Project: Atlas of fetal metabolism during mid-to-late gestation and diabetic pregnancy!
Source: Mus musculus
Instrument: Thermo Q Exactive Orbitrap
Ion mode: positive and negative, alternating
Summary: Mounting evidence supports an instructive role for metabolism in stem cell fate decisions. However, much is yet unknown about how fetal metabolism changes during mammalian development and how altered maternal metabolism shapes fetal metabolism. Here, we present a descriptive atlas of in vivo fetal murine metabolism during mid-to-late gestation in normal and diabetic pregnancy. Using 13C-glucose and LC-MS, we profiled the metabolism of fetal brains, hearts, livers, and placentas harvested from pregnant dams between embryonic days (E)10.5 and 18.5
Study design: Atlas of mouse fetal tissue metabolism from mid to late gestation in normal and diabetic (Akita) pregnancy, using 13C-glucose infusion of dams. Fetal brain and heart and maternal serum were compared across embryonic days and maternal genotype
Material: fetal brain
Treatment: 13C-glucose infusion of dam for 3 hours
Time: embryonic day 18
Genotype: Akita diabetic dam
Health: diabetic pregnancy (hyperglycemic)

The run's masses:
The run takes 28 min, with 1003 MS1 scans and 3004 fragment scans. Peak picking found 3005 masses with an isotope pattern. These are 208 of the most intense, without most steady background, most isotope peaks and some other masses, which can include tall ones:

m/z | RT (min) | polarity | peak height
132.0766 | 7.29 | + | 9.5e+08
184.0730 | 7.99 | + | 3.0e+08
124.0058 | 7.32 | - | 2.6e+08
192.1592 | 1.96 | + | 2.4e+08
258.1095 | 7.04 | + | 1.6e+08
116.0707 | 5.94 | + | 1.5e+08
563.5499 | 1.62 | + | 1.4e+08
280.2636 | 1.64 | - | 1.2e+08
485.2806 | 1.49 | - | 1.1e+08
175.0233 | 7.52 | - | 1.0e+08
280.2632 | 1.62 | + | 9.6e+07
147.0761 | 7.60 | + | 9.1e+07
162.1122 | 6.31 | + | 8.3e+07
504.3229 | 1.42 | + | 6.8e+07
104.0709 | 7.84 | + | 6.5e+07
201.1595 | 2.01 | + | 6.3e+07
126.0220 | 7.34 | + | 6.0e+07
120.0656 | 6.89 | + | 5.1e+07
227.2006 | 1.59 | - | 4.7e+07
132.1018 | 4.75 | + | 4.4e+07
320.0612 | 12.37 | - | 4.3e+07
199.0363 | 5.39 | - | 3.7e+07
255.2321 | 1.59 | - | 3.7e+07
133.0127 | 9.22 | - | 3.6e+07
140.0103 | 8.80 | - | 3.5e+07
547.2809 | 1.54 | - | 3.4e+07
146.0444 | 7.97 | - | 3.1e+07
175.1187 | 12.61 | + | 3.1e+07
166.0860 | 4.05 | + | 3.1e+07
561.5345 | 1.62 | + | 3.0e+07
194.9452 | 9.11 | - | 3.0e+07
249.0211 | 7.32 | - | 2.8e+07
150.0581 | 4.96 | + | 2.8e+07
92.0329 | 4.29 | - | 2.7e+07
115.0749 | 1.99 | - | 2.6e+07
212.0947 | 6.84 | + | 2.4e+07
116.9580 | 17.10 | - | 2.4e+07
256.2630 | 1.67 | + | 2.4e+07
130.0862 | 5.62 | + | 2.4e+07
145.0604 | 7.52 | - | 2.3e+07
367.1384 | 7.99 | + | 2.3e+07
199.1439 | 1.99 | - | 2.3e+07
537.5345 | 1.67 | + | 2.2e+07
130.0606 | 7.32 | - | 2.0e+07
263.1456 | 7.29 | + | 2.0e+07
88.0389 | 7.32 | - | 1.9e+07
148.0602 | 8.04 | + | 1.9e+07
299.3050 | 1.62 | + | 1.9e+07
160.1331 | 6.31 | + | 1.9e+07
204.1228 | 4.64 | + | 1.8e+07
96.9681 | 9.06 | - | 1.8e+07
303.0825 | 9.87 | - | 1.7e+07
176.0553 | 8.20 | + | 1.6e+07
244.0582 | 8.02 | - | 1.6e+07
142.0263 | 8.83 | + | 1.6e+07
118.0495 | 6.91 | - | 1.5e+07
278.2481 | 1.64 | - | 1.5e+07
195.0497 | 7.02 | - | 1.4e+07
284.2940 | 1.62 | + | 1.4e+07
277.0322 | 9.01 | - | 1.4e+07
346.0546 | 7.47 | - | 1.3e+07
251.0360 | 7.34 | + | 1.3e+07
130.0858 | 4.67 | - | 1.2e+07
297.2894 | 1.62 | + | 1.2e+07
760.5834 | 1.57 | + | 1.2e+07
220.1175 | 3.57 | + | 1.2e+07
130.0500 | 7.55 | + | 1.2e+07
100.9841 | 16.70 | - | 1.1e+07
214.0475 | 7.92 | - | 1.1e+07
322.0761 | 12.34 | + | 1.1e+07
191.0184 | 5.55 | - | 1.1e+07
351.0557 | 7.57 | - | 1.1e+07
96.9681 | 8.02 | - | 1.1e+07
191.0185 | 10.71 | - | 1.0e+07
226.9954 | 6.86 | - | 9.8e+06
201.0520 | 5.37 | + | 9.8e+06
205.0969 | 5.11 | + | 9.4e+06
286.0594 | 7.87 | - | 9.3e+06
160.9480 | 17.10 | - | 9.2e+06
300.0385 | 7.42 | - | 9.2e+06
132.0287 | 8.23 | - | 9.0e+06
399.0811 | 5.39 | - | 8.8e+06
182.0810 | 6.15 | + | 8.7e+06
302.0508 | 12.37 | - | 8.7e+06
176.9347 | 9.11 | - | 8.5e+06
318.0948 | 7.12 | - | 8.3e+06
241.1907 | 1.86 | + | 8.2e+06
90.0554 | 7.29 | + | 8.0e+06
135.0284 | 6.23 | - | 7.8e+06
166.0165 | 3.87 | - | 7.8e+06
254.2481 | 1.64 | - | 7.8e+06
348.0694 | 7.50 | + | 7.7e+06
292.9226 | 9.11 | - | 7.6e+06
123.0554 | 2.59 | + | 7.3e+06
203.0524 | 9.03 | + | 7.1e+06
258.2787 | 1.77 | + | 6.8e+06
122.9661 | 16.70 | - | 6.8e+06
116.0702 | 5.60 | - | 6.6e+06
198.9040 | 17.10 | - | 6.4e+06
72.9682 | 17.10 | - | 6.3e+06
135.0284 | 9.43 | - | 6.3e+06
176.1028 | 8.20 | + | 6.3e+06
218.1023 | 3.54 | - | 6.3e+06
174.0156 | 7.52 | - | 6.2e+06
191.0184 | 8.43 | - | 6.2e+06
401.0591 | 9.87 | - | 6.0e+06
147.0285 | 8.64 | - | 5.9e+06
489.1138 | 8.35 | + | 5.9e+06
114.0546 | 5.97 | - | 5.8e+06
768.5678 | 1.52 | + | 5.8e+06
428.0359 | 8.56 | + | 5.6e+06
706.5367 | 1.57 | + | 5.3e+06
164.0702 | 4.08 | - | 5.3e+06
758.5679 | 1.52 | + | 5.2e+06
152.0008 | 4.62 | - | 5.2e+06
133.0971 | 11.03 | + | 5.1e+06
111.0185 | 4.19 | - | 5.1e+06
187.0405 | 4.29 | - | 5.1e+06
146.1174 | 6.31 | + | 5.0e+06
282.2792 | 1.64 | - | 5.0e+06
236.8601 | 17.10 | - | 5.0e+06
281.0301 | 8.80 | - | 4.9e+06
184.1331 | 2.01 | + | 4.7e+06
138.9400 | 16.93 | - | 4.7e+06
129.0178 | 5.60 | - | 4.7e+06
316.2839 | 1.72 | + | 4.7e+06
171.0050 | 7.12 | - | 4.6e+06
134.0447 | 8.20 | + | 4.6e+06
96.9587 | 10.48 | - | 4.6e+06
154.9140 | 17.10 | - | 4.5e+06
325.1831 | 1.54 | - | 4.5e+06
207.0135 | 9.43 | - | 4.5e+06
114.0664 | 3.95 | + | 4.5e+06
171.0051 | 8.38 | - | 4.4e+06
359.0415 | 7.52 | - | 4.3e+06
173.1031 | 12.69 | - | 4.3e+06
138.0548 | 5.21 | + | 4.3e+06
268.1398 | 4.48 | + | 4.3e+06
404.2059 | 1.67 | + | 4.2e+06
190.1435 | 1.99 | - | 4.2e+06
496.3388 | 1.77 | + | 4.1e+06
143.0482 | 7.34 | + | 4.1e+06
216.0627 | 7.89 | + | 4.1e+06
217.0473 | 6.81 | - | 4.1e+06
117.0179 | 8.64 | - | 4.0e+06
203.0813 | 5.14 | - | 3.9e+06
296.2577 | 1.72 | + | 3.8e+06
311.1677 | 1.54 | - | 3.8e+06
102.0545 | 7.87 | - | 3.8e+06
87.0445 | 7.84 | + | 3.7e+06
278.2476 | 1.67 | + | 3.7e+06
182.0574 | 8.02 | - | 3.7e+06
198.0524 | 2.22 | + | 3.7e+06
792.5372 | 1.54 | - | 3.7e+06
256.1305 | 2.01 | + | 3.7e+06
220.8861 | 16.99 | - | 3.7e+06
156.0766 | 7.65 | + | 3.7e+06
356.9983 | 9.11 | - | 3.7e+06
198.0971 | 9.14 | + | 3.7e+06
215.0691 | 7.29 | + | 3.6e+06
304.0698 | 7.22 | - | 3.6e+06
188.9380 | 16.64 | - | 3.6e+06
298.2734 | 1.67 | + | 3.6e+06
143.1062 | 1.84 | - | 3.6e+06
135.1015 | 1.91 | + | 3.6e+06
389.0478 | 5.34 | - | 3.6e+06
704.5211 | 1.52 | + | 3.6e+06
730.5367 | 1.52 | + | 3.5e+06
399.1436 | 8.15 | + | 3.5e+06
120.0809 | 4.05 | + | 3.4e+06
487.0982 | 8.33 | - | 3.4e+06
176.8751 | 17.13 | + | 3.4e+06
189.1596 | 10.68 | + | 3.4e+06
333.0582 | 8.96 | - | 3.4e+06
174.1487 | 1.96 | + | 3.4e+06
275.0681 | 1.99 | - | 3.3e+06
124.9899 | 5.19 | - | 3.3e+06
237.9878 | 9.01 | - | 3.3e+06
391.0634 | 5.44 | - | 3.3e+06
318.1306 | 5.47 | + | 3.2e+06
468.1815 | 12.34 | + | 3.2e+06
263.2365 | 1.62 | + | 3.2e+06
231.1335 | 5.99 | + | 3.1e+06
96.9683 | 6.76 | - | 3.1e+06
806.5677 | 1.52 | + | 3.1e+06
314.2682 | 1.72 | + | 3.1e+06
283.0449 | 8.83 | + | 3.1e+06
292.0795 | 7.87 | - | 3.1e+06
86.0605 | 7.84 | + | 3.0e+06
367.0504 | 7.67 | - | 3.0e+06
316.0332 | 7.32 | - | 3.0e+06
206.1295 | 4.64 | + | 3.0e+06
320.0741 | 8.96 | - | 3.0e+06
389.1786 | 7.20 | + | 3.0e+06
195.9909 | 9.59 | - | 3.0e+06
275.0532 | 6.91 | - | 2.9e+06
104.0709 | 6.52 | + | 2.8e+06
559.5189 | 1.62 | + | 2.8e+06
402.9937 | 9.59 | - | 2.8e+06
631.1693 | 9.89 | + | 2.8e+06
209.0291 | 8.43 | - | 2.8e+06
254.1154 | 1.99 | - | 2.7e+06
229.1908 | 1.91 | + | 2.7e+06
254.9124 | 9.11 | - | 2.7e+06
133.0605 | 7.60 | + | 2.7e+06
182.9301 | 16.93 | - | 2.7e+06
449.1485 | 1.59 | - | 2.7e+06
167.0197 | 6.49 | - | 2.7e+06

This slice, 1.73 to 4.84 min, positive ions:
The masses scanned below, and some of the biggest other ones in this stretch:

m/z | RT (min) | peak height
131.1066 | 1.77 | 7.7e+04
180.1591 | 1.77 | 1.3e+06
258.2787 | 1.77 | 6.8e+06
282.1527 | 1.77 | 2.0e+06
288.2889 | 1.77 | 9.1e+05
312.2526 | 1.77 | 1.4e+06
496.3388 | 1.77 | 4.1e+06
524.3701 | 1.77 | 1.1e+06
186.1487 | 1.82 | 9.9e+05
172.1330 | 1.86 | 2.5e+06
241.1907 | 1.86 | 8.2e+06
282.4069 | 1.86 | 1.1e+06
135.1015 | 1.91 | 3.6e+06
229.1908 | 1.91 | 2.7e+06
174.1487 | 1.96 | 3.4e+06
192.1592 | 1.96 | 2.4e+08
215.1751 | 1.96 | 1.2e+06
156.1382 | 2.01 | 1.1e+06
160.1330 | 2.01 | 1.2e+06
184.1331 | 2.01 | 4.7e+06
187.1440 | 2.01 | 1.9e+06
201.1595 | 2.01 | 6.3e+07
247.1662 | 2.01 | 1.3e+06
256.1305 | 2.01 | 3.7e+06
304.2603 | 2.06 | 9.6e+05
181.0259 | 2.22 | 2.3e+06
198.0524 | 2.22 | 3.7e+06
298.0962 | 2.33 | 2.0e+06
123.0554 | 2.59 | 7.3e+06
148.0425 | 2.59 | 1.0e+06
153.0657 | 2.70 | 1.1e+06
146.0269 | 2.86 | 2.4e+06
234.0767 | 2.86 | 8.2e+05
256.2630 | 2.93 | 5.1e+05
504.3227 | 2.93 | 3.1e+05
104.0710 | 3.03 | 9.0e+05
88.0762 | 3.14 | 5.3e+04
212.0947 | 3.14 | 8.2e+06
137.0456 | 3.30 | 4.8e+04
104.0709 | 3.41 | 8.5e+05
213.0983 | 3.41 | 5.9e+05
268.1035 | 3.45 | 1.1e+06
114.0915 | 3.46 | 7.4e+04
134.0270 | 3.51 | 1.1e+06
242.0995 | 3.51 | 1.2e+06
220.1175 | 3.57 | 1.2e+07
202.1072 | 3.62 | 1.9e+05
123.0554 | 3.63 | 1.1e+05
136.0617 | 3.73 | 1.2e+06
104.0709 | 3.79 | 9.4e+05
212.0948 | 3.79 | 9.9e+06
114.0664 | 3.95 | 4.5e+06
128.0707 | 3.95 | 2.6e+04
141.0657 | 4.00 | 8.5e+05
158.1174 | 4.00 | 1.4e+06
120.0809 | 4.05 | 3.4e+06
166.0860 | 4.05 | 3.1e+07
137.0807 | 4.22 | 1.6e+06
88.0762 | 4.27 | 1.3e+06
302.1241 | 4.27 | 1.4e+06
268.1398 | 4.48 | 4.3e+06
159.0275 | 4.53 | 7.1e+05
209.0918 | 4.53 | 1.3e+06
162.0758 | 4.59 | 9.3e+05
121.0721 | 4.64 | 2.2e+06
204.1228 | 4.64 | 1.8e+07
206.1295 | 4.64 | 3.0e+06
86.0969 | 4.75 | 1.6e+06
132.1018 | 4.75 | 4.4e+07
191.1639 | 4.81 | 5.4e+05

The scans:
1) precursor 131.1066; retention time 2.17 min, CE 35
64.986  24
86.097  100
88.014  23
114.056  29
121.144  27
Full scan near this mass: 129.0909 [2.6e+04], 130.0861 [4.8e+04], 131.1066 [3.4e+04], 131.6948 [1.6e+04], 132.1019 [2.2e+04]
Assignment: Small ions: 86.097 C5H12N+. Possible markers: 86.097 (leucine or isoleucine immonium).

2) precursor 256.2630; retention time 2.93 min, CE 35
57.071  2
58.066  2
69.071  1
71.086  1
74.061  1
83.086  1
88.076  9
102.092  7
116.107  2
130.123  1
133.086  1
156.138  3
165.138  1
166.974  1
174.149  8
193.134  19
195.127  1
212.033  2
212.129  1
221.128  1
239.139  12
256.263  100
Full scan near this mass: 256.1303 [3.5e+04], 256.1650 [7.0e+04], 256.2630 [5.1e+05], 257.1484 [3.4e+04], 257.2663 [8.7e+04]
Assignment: Likely Palmitamide, CCCCCCCCCCCCCCCC(N)=O or a close isomer (C16H33NO, [M+H]+).

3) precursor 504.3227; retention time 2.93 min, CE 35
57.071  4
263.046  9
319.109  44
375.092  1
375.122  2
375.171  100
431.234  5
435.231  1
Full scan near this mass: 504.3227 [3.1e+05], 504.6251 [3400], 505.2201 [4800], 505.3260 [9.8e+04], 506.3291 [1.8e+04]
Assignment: [M+NH4]+ of C29H43O4P; best candidate, uncertain: CC(C)(C)c1cc2c(c(C(C)(C)C)c1)OP(=O)(O)Oc1c(cc(C(C)(C)C)cc1C(C)(C)C)C2. Confidence 0.61.
Peak assignments:
- 263.046: C13H12O4P+
- 319.109: C17H20O4P+
- 375.171: C21H28O4P+
- 431.234: C25H36O4P+ (C4H11N lost)
Ranked candidates for C29H43O4P [M+NH4]+:
- CC(C)(C)c1cc2c(c(C(C)(C)C)c1)OP(=O)(O)Oc1c(cc(C(C)(C)C)cc1C(C)(C)C)C2: 0.61
- none of these: 0.39

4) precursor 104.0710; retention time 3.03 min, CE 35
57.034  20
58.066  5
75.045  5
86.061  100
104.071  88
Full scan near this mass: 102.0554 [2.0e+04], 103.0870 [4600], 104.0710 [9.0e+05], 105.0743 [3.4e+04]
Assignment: Tentatively 3-aminoisobutanoic acid, CC(CN)C(=O)O or a related isomer (C4H9NO2, [M+H]+). Confidence 0.70.
Peak assignments:
- 57.034: C3H5O+ (CH5NO lost)
- 58.066: C3H8N+ (CH2O2 lost)
- 75.045: C3H7O2+ (CH3N lost)
- 86.061: C4H8NO+ (H2O lost)
- 104.071: C4H10NO2+ precursor
Ranked candidates for C4H9NO2 [M+H]+:
- 3-aminoisobutanoic acid, CC(CN)C(=O)O: 0.40
- none of these: 0.60

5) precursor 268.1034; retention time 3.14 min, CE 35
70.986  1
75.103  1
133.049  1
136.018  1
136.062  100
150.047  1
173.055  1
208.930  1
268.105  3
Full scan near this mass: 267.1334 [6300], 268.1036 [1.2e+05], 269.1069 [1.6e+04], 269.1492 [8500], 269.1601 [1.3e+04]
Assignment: [M+H]+ of C10H13N5O4, probably Adenosine, Nc1ncnc2c1ncn2C1OC(CO)C(O)C1O. Confidence 0.74.
Peak assignments:
- 136.062: C5H6N5+ protonated adenine
- 268.105: C10H14N5O4+ precursor
Ranked candidates for C10H13N5O4 [M+H]+:
- Adenosine, Nc1ncnc2c1ncn2C1OC(CO)C(O)C1O: 0.74
- none of these: 0.26

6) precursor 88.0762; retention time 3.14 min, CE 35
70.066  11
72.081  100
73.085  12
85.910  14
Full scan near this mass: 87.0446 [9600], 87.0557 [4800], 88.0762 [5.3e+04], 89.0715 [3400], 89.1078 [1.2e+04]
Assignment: Ion formula C4H10NO+; adduct and structure open.

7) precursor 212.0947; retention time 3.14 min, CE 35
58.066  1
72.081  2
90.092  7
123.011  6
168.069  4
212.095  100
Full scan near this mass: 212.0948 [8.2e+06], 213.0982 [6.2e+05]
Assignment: Ion formula C7H18NO4S+; adduct and structure open. Confidence 1.00.
Peak assignments:
- 58.066: C3H8N+
- 72.081: C4H10N+
- 90.092: C4H12NO+
- 123.011: C3H7O3S+ (C4H11NO lost)
- 168.069: C5H14NO3S+ (C2H4O lost)
- 212.095: C7H18NO4S+ precursor

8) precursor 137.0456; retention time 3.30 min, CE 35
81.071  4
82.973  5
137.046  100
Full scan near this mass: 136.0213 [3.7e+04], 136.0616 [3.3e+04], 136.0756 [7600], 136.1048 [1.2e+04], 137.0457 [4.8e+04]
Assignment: Ion formula C5H5N4O+; adduct and structure open. This scan alone may not settle the call.

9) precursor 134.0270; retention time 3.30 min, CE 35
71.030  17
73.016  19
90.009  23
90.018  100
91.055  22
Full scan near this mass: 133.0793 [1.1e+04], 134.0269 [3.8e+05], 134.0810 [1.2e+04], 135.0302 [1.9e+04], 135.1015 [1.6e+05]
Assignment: Tentative composition C4H8NO2S+. This scan alone may not settle the call. Some main peaks are unassigned, so the spectrum may be mixed.

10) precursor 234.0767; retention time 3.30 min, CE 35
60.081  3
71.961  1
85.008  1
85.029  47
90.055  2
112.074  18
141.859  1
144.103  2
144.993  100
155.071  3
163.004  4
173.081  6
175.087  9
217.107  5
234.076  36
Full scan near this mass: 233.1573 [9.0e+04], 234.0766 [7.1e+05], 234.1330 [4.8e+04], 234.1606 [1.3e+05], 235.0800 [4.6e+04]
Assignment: [M+Na]+ of C7H17NO4S; best candidate, uncertain: C[N+](C)(CCO)CCCS(=O)(=O)[O-]. Confidence 0.57. Class: Organic sulfonic acids and derivatives.
Peak assignments:
- 85.029: C4H5O2+
- 112.074: C4H11NNaO+
- 144.993: C3H6NaO3S+ (C4H11NO lost)
- 163.004: C3H8NaO4S+ (C4H9N lost)
- 234.076: C7H17NNaO4S+ precursor
Ranked candidates for C7H17NO4S [M+Na]+:
- C[N+](C)(CCO)CCCS(=O)(=O)[O-]: 0.57
- none of these: 0.43

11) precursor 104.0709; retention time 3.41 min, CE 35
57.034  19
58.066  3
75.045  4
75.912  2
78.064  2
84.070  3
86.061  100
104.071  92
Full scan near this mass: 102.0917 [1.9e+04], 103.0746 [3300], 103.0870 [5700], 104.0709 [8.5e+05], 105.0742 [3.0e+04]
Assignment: Tentatively 3-aminoisobutanoic acid, CC(CN)C(=O)O or a related isomer (C4H9NO2, [M+H]+). Confidence 0.70.
Peak assignments:
- 57.034: C3H5O+ (CH5NO lost)
- 86.061: C4H8NO+ (H2O lost)
- 104.071: C4H10NO2+ precursor
Ranked candidates for C4H9NO2 [M+H]+:
- 3-aminoisobutanoic acid, CC(CN)C(=O)O: 0.40
- none of these: 0.60

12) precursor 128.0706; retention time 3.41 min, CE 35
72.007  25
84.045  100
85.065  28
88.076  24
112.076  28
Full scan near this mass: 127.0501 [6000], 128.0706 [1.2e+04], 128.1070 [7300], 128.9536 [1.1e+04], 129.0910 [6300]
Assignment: Ion C6H10NO2+, likely [M+H]+ of C6H9NO2; structure open. Confidence 0.89.
Peak assignments:
- 72.007: C2H2NO2+ (C4H8 lost)
- 84.045: C4H6NO+ (C2H4O lost)
- 85.065: C5H9O+ (HNCO lost)

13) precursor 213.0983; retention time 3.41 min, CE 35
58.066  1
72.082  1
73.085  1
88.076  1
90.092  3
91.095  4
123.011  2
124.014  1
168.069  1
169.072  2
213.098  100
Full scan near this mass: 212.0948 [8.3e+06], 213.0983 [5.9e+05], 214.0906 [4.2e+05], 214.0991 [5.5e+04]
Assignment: Ion formula C7H18NO4S+; adduct and structure open. The selected precursor is its M+1 isotope peak. Confidence 0.98.

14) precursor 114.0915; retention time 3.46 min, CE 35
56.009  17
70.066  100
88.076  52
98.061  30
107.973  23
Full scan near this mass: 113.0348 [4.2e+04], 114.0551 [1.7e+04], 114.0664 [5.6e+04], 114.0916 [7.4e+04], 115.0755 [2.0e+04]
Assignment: Tentative composition C6H12NO+. Confidence 0.81.
Peak assignments:
- 70.066: C4H8N+ (C2H4O lost)
- 88.076: C4H10NO+ (C2H2 lost)
- 98.061: C5H8NO+ (CH4 lost)
Ranked candidates for C6H11NO [M+H]+:
- 2,4,5-trimethyl-2,5-dihydro-1,3-oxazole, CC1=NC(C)OC1C: 0.26
- none of these: 0.74

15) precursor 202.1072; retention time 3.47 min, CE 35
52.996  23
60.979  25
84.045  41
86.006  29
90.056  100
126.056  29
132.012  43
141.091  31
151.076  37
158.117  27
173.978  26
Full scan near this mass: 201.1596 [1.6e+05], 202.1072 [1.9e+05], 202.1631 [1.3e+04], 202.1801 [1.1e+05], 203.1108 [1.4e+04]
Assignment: Tentative composition C9H16NO4+. Confidence 0.82.
Peak assignments:
- 84.045: C4H6NO+
- 90.056: C3H8NO2+
- 126.056: C6H8NO2+ (C3H8O2 lost)
- 141.091: C8H13O2+ (CH3NO2 lost)
- 158.117: C8H16NO2+ (CO2 lost)
Ranked candidates for C9H17NO5 [M+H-H2O]+:
- pantothenic acid, CC(C)(CO)C(O)C(=O)NCCC(=O)O: 0.29
- none of these: 0.71

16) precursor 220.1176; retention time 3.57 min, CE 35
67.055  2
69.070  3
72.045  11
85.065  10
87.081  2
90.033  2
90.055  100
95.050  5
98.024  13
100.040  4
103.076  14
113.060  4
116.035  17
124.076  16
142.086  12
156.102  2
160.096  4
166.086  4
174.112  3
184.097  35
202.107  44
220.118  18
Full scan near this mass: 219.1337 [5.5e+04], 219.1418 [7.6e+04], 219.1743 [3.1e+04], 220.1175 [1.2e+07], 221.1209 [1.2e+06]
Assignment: Putatively pantothenic acid (C9H17NO5, [M+H]+): CC(C)(CO)C(O)C(=O)NCCC(=O)O.
Peak assignments:
- 67.055: C5H7+
- 69.070: C5H9+
- 72.045: C3H6NO+
- 85.065: C5H9O+
- 87.081: C5H11O+
- 90.055: C3H8NO2+
- 95.050: C6H7O+
- 98.024: C4H4NO2+
- 100.040: C4H6NO2+
- 103.076: C5H11O2+ from *C(O)C(C)(C)CO
- 113.060: C6H9O2+
- 116.035: C4H6NO3+ from *C(=O)NCCC(=O)O
- 124.076: C7H10NO+
- 142.086: C7H12NO2+ (C2H6O3 lost)
- 156.102: C8H14NO2+ (CH2O2 + H2O lost)
- 160.096: C7H14NO3+ from *CNC(=O)C(O)C(C)(C)CO
- 166.086: C9H12NO2+ (3 H2O lost)
- 174.112: C8H16NO3+ (CH2O2 lost)
- 184.097: C9H14NO3+ (2 H2O lost)
- 202.107: C9H16NO4+ (H2O lost)
- 220.118: C9H18NO5+ precursor

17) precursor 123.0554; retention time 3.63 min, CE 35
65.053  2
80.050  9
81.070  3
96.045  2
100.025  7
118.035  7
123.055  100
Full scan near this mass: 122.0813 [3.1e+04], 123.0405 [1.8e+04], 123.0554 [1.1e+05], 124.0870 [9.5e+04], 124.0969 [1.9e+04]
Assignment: Tentative composition C6H7N2O+. This scan alone may not settle the call.

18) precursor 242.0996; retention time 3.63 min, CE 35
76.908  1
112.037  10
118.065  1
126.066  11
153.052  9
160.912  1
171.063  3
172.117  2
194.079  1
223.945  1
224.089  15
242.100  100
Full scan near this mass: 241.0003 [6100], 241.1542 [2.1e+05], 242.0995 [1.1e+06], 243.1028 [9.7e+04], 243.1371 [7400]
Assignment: Elutes with scan 16, and the two masses fit one molecule, C9H17NO5, as [M+H]+ there and [M+Na]+ here. [M+Na]+ of C9H17NO5; best candidate, uncertain: pantothenic acid, CC(C)(CO)C(O)C(=O)NCCC(=O)O. Confidence 0.60.
Peak assignments:
- 112.037: C3H7NNaO2+
- 118.065: C8H8N+
- 153.052: C6H10NaO3+ (C3H7NO2 lost)
- 171.063: C6H12NaO4+ (C3H5NO lost)
- 194.079: C8H13NNaO3+ (CH4O2 lost)
- 224.089: C9H15NNaO4+ (H2O lost)
- 242.100: C9H17NNaO5+ precursor
Ranked candidates for C9H17NO5 [M+Na]+:
- pantothenic acid, CC(C)(CO)C(O)C(=O)NCCC(=O)O: 0.60
- CC(C)(CO)C(O)C(=O)OCCC(N)=O: 0.07
- 3-[(2,4-dihydroxy-4-methylpentanoyl)amino]propanoic acid, CC(C)(O)CC(O)C(=O)NCCC(=O)O: 0.05
- 2-[(2,4-dihydroxy-3,3-dimethylbutanoyl)amino]propanoic acid, CC(NC(=O)C(O)C(C)(C)CO)C(=O)O: 0.03
- none of these: 0.25

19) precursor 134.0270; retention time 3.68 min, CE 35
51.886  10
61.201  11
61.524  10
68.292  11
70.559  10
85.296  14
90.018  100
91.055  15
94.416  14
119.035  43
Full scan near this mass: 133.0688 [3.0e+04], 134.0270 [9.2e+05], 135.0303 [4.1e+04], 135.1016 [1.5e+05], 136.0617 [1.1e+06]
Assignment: Tentative composition C4H8NO2S+. This scan alone may not settle the call. Some main peaks are unassigned, so the spectrum may be mixed.

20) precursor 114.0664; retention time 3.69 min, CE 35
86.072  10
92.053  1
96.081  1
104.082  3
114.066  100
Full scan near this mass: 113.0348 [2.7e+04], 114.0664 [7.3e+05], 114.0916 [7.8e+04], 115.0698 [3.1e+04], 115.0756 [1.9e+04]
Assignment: Ion C4H8N3O+, likely [M+H]+ of C4H7N3O; structure open. Confidence 0.77.
Peak assignments:
- 86.072: C3H8N3+ (CO lost)
- 114.066: C4H8N3O+ precursor
Ranked candidates for C4H7N3O [M+H]+:
- Creatinine, Cn1cc(O)nc1N: 0.11
- none of these: 0.89

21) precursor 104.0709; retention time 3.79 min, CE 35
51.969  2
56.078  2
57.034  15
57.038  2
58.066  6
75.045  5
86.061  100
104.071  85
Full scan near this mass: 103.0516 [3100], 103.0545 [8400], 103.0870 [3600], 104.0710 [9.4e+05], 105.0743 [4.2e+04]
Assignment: Tentatively 3-aminoisobutanoic acid, CC(CN)C(=O)O or a related isomer (C4H9NO2, [M+H]+). Confidence 0.70.
Peak assignments:
- 57.034: C3H5O+ (CH5NO lost)
- 58.066: C3H8N+ (CH2O2 lost)
- 75.045: C3H7O2+ (CH3N lost)
- 86.061: C4H8NO+ (H2O lost)
- 104.071: C4H10NO2+ precursor
Ranked candidates for C4H9NO2 [M+H]+:
- 3-aminoisobutanoic acid, CC(CN)C(=O)O: 0.40
- none of these: 0.60

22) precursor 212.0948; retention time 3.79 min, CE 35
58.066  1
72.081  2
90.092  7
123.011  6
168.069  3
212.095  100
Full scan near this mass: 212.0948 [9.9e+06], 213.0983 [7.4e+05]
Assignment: Ion formula C7H18NO4S+; adduct and structure open. Confidence 1.00.
Peak assignments:
- 58.066: C3H8N+
- 72.081: C4H10N+
- 90.092: C4H12NO+
- 123.011: C3H7O3S+ (C4H11NO lost)
- 168.069: C5H14NO3S+ (C2H4O lost)
- 212.095: C7H18NO4S+ precursor

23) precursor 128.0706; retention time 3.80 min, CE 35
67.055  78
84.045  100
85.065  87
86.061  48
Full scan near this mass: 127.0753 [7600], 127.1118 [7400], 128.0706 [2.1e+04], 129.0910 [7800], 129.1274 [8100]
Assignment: Ion C6H10NO2+, likely [M+H]+ of C6H9NO2; structure open. Confidence 0.84.
Peak assignments:
- 67.055: C5H7+ (CH3NO2 lost)
- 84.045: C4H6NO+ (C2H4O lost)
- 85.065: C5H9O+ (HNCO lost)
- 86.061: C4H8NO+ (C2H2O lost)
Ranked candidates for C6H9NO2 [M+H]+:
- 2-isocyanatooxane, O=C=NC1CCCCO1: 0.30
- none of these: 0.70

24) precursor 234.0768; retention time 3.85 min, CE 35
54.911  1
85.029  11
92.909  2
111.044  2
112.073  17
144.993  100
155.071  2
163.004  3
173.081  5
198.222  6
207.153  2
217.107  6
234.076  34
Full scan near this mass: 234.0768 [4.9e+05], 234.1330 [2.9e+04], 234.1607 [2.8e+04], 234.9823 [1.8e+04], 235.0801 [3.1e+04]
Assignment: [M+Na]+ of C7H17NO4S; best candidate, uncertain: C[N+](C)(CCO)CCCS(=O)(=O)[O-]. Confidence 0.56.
Peak assignments:
- 85.029: C4H5O2+
- 112.073: C4H11NNaO+
- 144.993: C3H6NaO3S+ (C4H11NO lost)
- 234.076: C7H17NNaO4S+ precursor
Ranked candidates for C7H17NO4S [M+Na]+:
- C[N+](C)(CCO)CCCS(=O)(=O)[O-]: 0.56
- none of these: 0.44

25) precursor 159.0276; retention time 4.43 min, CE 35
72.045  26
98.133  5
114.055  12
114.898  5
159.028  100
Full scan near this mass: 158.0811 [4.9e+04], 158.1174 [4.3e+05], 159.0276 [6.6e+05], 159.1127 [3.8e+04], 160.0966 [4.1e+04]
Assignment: Ion formula C5H4N4NaO+; adduct and structure open. Another ion of the same compound would help confirm this.

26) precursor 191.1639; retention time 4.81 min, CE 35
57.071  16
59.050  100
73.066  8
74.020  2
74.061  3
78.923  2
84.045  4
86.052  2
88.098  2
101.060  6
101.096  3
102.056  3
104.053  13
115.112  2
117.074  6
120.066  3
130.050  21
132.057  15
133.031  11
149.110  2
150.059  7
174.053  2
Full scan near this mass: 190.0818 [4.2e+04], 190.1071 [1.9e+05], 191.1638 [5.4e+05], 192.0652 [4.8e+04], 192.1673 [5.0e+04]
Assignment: Ion C10H23O3+, likely [M+H]+ of C10H22O3; structure open. Confidence 0.87. Class: Organooxygen compounds.
Peak assignments:
- 57.071: C4H9+
- 59.050: C3H7O+
- 73.066: C4H9O+
- 101.060: C5H9O2+
Ranked candidates for C10H22O3 [M+H]+:
- 1-(1-butoxypropan-2-yloxy)propan-2-ol, CCCCOCC(C)OCC(C)O: 0.11
- 3-(3-butoxypropoxy)propan-1-ol, CCCCOCCCOCCCO (in silico): 0.04
- none of these: 0.85

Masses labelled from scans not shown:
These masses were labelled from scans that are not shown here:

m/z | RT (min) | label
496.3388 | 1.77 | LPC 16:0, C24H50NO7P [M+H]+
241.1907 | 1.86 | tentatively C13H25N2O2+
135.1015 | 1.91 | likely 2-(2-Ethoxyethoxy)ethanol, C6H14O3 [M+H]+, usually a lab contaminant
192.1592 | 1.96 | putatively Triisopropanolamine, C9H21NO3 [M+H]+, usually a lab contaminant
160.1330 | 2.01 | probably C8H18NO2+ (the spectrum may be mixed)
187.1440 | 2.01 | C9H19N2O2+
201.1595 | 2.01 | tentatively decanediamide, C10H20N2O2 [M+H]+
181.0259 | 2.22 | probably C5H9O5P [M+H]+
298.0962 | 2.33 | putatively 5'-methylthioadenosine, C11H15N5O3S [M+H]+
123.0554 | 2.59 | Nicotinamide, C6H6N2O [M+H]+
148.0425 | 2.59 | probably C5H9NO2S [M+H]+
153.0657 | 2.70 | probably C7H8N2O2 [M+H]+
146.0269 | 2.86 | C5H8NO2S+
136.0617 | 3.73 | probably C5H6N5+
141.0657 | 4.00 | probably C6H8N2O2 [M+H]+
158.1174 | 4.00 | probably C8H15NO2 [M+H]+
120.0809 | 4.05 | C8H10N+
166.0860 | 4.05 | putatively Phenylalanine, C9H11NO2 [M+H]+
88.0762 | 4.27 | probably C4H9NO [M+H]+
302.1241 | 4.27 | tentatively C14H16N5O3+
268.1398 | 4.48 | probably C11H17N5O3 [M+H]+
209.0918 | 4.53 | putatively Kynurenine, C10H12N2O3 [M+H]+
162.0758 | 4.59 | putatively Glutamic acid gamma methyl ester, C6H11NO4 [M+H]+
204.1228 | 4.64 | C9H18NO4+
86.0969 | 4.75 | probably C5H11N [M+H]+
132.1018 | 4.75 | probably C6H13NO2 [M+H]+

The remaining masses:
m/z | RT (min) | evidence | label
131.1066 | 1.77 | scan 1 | no label
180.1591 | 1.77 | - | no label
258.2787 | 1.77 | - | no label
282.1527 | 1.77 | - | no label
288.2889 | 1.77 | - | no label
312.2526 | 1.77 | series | likely a PEG-type polymer or detergent, in a series with steps of C2H4O
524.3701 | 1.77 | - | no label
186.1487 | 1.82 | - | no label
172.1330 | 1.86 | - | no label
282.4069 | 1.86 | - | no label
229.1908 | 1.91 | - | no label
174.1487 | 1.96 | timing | probably [M+H-H2O]+ of the molecule that gives 192.1592 (putatively Triisopropanolamine), usually a lab contaminant
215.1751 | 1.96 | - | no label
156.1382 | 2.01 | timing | probably [M+H-2H2O]+ of the molecule that gives 192.1592 (putatively Triisopropanolamine), usually a lab contaminant
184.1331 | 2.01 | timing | probably [M+H-NH3]+ of the molecule that gives 201.1595 (tentatively decanediamide)
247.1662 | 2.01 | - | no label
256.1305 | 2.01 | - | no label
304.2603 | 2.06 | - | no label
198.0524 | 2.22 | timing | probably [M+NH4]+ of the molecule that gives 181.0259 (C5H9O5P)
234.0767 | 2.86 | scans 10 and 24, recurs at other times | tentatively C[N+](C)(CCO)CCCS(=O)(=O)[O-], C7H17NO4S [M+Na]+, usually a lab contaminant (perhaps background, or a peak's tail)
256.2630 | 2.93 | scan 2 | likely Palmitamide or an isomer, C16H33NO [M+H]+, usually a lab contaminant
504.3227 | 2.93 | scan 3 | tentatively CC(C)(C)c1cc2c(c(C(C)(C)C)c1)OP(=O)(O)Oc1c(cc(C(C)(C)C)cc1C(C)(C)C)C2, C29H43O4P [M+NH4]+, usually a lab contaminant
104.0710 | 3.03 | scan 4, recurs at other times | tentatively 3-aminoisobutanoic acid or an isomer, C4H9NO2 [M+H]+ (perhaps background, or a peak's tail)
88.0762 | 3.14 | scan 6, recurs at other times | probably C4H10NO+ (perhaps background, or a peak's tail)
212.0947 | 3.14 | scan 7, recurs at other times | C7H18NO4S+ (perhaps background, or a peak's tail)
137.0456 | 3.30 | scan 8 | probably C5H5N4O+
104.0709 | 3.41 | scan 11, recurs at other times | tentatively 3-aminoisobutanoic acid or an isomer, C4H9NO2 [M+H]+ (perhaps background, or a peak's tail)
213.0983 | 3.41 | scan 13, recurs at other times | perhaps an isotope peak of C7H18NO4S+ (perhaps background, or a peak's tail)
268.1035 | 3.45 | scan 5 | likely Adenosine, C10H13N5O4 [M+H]+
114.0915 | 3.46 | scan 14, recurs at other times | tentatively C6H12NO+ (perhaps background, or a peak's tail)
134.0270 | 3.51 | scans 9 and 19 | tentatively C4H8NO2S+ (the spectrum may be mixed)
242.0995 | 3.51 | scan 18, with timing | probably [M+Na]+ of the molecule that gives 220.1175 (putatively pantothenic acid)
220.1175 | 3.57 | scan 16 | putatively pantothenic acid, C9H17NO5 [M+H]+
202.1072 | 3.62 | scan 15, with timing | C9H16NO4+, probably an in-source fragment of the molecule that gives 220.1175 (putatively pantothenic acid)
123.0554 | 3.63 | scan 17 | tentatively C6H7N2O+
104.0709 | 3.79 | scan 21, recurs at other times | tentatively 3-aminoisobutanoic acid or an isomer, C4H9NO2 [M+H]+ (perhaps background, or a peak's tail)
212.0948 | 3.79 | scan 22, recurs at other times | C7H18NO4S+ (perhaps background, or a peak's tail)
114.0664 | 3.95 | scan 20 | probably C4H7N3O [M+H]+
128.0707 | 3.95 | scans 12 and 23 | probably C6H9NO2 [M+H]+
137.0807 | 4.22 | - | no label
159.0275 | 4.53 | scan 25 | probably C5H4N4NaO+
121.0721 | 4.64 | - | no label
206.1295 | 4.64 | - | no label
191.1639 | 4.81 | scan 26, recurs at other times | probably C10H22O3 [M+H]+ (perhaps background, or a peak's tail)

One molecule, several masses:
- At 1.96 min, 3 masses probably come from one molecule, putatively Triisopropanolamine (C9H21NO3), usually a lab contaminant: 192.1592 [M+H]+, 174.1487 [M+H-H2O]+ and 156.1382 [M+H-2H2O]+.
- At 2.01 min, 2 masses probably come from one molecule, tentatively decanediamide (C10H20N2O2): 201.1595 [M+H]+ and 184.1331 [M+H-NH3]+.
- At 2.22 min, 2 masses probably come from one molecule, C5H9O5P: 181.0259 [M+H]+ and 198.0524 [M+NH4]+.
- At 3.57 min, 3 masses probably come from one molecule, putatively pantothenic acid (C9H17NO5): 220.1175 [M+H]+, 242.0995 [M+Na]+ and 202.1072 fragment.